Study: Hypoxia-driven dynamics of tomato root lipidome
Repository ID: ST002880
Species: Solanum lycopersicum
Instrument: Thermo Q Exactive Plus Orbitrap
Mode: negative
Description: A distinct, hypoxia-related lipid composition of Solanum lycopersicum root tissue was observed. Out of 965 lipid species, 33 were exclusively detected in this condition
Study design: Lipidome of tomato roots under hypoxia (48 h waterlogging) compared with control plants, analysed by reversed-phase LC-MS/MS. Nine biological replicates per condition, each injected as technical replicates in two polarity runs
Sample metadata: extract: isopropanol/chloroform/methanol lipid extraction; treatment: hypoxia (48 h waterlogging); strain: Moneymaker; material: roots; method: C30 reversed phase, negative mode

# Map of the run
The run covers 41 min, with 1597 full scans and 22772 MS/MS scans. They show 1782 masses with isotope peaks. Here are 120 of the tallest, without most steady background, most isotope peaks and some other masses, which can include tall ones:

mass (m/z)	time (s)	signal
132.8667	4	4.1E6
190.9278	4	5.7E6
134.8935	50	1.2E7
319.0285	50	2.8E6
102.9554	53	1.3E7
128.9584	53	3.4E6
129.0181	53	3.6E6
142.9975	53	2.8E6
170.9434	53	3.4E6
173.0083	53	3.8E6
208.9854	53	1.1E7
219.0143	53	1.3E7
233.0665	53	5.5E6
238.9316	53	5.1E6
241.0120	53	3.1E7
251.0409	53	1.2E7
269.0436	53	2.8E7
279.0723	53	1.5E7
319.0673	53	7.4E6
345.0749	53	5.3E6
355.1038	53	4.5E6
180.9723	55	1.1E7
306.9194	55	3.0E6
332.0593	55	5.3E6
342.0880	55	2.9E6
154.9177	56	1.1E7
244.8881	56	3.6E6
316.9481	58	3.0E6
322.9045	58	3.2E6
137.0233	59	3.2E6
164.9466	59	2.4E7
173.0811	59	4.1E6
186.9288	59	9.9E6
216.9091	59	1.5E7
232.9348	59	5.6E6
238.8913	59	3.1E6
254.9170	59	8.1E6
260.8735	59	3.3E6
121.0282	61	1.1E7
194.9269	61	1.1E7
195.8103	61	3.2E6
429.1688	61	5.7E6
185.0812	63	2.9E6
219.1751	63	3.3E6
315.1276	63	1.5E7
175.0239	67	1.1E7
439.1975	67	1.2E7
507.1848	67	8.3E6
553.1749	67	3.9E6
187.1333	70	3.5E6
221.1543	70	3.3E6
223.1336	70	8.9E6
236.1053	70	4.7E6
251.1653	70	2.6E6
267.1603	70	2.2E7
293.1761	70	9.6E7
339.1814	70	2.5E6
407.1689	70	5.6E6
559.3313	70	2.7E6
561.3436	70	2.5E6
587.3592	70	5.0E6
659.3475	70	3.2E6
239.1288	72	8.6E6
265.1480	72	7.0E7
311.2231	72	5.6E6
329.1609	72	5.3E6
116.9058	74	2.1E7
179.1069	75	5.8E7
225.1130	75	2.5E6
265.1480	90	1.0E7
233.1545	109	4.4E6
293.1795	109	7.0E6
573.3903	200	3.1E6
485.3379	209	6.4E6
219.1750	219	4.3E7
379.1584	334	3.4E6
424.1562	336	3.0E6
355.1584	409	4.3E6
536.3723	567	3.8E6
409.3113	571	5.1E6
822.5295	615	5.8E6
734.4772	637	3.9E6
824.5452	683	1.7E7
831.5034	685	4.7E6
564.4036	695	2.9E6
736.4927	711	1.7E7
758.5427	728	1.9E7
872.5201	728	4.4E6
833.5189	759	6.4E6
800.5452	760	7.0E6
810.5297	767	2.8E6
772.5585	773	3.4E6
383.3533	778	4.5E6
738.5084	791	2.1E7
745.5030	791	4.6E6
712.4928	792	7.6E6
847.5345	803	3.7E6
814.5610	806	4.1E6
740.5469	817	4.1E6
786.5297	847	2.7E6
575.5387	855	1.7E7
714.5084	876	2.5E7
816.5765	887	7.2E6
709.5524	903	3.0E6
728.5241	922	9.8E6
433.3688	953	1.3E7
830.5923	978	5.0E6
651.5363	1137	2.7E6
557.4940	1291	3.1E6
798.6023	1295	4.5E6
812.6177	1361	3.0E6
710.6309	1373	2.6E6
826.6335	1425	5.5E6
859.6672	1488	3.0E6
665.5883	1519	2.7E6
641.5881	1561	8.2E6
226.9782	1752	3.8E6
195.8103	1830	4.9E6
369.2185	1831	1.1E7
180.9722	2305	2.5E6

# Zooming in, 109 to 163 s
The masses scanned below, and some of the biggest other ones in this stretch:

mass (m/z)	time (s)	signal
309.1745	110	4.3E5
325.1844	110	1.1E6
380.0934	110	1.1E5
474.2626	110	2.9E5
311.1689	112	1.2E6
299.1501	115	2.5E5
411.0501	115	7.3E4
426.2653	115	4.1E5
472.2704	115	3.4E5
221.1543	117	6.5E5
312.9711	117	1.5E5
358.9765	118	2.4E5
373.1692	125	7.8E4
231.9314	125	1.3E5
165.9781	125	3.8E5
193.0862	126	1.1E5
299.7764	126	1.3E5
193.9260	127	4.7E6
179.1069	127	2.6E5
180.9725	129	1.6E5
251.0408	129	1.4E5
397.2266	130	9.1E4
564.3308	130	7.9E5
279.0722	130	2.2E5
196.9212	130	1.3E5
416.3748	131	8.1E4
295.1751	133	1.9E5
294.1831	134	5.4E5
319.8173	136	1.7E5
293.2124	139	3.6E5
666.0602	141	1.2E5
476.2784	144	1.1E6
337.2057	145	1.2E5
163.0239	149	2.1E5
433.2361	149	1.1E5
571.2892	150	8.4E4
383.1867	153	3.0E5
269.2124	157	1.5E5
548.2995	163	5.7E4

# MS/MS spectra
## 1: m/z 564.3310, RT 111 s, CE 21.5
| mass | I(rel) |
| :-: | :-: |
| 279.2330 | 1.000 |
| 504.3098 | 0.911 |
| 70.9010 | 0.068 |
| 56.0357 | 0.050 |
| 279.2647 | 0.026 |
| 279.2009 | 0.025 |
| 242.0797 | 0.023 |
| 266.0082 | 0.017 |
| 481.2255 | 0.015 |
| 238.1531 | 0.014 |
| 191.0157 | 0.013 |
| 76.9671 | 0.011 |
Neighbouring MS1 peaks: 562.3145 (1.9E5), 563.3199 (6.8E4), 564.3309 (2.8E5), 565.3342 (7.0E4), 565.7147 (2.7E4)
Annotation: lysophosphatidylcholine; LPC 18:2; C26H50NO7P; [M+HCOO]-.
Peak assignments: m/z 504.3098 C25H47NO7P- (C2H4O2 lost) | m/z 279.2330 C18H31O2-

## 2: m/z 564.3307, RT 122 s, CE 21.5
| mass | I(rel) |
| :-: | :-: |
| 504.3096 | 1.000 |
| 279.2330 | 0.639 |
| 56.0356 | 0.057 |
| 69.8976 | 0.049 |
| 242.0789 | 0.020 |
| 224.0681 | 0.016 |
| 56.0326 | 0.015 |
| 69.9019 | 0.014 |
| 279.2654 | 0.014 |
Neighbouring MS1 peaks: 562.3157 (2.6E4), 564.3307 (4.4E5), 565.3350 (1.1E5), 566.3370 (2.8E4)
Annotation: Fragments are those of a lysophosphatidylcholine. Mass fits LPC 18:2, C26H50NO7P, as [M+HCOO]-.
Peak assignments: m/z 504.3096 C25H47NO7P- (C2H4O2 lost) | m/z 279.2330 C18H31O2-

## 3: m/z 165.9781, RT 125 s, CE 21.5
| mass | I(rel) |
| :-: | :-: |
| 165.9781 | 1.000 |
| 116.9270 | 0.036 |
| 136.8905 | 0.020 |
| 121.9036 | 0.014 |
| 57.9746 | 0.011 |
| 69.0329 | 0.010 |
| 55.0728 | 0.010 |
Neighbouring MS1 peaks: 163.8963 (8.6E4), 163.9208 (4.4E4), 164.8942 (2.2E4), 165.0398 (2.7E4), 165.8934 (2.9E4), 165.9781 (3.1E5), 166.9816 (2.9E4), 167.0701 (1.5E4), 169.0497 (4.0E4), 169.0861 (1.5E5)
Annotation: Reads as inorganic or metal-containing ion.

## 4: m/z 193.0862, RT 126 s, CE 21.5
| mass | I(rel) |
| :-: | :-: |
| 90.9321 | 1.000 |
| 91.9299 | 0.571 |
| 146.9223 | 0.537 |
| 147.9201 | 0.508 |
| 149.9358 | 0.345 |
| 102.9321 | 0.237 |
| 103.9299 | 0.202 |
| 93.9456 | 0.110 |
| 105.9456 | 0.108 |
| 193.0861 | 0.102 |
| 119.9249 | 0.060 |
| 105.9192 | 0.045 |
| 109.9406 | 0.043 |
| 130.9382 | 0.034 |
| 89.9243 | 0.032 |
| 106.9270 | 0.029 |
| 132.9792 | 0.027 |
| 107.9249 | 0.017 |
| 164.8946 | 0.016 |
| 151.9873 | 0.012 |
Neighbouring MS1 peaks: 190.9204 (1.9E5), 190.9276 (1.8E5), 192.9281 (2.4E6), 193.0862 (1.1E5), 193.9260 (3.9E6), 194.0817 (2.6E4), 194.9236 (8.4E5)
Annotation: Reads as inorganic or metal-containing ion. The spectrum may be mixed.

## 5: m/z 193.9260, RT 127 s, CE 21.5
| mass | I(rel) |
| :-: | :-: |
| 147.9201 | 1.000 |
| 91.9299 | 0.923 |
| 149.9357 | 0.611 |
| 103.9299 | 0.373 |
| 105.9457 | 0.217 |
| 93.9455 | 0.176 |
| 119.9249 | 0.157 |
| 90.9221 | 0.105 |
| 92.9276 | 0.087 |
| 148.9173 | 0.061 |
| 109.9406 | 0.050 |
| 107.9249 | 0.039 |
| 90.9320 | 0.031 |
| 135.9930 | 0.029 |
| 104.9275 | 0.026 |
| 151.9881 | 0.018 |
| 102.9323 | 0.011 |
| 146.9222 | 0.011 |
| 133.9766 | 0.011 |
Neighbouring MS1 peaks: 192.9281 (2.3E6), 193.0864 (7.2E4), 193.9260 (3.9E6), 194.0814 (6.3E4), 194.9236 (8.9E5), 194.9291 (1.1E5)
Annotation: Reads as inorganic or metal-containing ion.

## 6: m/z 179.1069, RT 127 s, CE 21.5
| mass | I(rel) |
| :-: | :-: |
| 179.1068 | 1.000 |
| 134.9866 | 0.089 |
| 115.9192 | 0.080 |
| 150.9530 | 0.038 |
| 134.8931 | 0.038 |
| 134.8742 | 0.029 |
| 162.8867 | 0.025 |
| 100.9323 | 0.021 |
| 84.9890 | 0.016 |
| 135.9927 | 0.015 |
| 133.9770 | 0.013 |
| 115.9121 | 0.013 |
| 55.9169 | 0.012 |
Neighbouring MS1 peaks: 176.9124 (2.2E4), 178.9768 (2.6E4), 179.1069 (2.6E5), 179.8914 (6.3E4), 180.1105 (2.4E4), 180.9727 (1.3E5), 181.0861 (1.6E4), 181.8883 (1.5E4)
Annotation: Reads as inorganic or metal-containing ion.

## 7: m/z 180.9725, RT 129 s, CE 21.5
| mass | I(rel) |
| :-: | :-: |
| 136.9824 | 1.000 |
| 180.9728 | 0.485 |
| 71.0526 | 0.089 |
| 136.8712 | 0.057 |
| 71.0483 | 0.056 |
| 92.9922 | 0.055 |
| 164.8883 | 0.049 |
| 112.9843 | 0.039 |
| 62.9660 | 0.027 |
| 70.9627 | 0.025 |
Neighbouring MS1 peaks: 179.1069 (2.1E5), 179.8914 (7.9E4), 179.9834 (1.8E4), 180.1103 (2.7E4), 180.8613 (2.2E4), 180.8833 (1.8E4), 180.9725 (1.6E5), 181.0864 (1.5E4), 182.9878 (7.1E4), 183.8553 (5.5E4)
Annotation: Reads as inorganic or metal-containing ion.

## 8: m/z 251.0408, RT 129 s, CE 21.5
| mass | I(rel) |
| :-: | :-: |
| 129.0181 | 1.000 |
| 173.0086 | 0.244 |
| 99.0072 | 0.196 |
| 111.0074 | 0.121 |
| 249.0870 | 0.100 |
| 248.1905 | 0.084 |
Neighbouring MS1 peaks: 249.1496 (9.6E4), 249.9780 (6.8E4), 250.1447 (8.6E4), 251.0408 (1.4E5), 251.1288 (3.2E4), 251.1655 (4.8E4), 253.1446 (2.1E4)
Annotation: Ion formula C8H11O9-; adduct and structure open.

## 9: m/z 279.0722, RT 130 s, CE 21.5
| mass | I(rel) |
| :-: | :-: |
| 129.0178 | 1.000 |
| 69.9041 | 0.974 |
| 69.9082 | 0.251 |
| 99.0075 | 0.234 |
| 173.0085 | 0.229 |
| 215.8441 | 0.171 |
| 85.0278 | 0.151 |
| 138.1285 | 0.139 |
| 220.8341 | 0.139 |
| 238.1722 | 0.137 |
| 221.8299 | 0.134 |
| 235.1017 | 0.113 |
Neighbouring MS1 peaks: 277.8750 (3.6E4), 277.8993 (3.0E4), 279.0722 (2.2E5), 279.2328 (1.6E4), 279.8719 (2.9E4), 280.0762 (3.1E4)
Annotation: Ion formula C10H15O9-; adduct and structure open. Some main peaks are unassigned, so the spectrum may be mixed.

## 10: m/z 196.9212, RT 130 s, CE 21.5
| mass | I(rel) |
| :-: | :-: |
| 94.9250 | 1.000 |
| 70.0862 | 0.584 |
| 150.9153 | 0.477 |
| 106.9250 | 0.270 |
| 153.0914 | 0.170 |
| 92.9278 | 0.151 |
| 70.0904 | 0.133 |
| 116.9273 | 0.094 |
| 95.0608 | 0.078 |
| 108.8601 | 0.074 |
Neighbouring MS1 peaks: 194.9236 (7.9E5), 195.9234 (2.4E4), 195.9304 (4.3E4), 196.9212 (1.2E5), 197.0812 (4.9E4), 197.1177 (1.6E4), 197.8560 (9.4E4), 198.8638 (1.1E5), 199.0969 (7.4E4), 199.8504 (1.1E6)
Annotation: Reads as inorganic or metal-containing ion.

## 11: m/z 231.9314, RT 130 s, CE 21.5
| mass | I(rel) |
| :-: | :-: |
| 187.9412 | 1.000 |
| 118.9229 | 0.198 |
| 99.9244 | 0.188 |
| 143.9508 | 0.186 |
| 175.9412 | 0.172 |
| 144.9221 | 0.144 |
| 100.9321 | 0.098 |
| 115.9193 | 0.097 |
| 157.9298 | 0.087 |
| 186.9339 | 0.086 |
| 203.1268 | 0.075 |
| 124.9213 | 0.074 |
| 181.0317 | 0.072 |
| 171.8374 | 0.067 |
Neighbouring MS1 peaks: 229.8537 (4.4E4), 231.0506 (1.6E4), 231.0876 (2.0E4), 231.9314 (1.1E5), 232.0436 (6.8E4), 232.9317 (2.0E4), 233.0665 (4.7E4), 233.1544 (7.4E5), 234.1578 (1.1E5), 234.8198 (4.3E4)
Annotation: Reads as inorganic or metal-containing ion.

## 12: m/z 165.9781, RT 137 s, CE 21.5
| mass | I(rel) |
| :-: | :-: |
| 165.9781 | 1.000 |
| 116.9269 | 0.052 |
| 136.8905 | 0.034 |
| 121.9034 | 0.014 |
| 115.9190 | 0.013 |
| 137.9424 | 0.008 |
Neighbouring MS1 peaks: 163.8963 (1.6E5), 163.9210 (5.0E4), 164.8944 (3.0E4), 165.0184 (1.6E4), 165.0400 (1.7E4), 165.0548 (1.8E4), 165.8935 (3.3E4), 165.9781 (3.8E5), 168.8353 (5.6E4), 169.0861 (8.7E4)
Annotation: Reads as inorganic or metal-containing ion.

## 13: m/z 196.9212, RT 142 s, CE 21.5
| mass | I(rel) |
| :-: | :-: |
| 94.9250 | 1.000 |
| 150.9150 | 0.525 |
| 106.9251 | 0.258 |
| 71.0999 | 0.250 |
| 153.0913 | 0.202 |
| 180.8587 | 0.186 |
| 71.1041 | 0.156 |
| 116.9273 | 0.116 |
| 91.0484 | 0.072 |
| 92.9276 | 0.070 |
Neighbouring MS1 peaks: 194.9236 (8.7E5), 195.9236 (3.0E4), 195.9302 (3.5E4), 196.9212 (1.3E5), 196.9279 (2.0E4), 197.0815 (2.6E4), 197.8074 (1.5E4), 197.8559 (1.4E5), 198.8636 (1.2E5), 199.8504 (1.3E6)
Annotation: Reads as inorganic or metal-containing ion.

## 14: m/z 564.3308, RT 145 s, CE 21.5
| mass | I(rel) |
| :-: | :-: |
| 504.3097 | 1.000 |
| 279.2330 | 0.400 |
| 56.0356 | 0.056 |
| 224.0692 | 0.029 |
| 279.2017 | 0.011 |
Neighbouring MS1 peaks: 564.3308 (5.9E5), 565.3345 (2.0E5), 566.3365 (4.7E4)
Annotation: [M+HCOO]- of LPC 18:2, C26H50NO7P (rule-based lipid annotation). The chain is known only by its carbons and double bonds.
Peak assignments: m/z 504.3097 C25H47NO7P- (C2H4O2 lost) | m/z 279.2330 C18H31O2-

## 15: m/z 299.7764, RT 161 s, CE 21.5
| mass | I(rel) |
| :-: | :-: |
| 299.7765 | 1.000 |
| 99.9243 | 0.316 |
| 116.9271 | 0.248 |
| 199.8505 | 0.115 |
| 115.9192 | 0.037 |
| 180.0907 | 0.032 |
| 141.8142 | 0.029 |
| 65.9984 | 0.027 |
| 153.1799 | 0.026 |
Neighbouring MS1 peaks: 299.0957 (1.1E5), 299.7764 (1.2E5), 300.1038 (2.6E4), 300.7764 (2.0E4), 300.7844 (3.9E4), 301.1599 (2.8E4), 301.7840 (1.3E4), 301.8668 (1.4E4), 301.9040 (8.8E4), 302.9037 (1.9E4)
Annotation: Reads as inorganic or metal-containing ion. The spectrum may be mixed.

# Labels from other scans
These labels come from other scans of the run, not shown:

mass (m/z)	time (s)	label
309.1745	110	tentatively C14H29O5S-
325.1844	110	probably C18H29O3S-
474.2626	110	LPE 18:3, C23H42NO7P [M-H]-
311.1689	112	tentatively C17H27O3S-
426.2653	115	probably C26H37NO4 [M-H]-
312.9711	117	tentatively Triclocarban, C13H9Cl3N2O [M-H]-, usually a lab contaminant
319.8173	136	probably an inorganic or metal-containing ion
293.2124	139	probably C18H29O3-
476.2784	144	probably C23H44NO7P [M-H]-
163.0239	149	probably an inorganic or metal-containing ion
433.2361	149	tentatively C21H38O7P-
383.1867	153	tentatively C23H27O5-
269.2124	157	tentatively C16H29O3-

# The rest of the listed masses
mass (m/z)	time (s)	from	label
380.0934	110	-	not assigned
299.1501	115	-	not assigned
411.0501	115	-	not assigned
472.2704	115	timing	probably [M+HCOO]- of the molecule that gives 426.2653 (C26H37NO4)
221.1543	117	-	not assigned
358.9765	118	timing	probably [M+HCOO]- of the molecule that gives 312.9711 (tentatively Triclocarban), usually a lab contaminant
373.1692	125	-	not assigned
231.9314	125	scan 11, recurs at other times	probably an inorganic or metal-containing ion (perhaps background, or a peak's tail)
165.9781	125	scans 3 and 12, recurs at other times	probably an inorganic or metal-containing ion (perhaps background, or a peak's tail)
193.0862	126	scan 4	probably an inorganic or metal-containing ion
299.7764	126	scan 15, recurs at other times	probably an inorganic or metal-containing ion (perhaps background, or a peak's tail)
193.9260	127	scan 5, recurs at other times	probably an inorganic or metal-containing ion (perhaps background, or a peak's tail)
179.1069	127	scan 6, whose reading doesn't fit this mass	not assigned
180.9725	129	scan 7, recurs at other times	probably an inorganic or metal-containing ion (perhaps background, or a peak's tail)
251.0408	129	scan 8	probably C8H11O9-
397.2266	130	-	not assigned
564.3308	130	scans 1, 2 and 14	LPC 18:2, C26H50NO7P [M+HCOO]-
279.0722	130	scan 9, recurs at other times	probably C10H15O9- (the spectrum may be mixed) (perhaps background, or a peak's tail)
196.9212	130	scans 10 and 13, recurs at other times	probably an inorganic or metal-containing ion (perhaps background, or a peak's tail)
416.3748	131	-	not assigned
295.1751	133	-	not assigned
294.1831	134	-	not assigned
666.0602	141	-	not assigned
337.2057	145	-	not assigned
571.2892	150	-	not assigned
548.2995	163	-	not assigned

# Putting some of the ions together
- At 115 s, 2 masses probably come from one molecule, C26H37NO4: 426.2653 [M-H]- and 472.2704 [M+HCOO]-.
- At 117 s, 2 masses probably come from one molecule, tentatively Triclocarban (C13H9Cl3N2O), usually a lab contaminant: 312.9711 [M-H]- and 358.9765 [M+HCOO]-.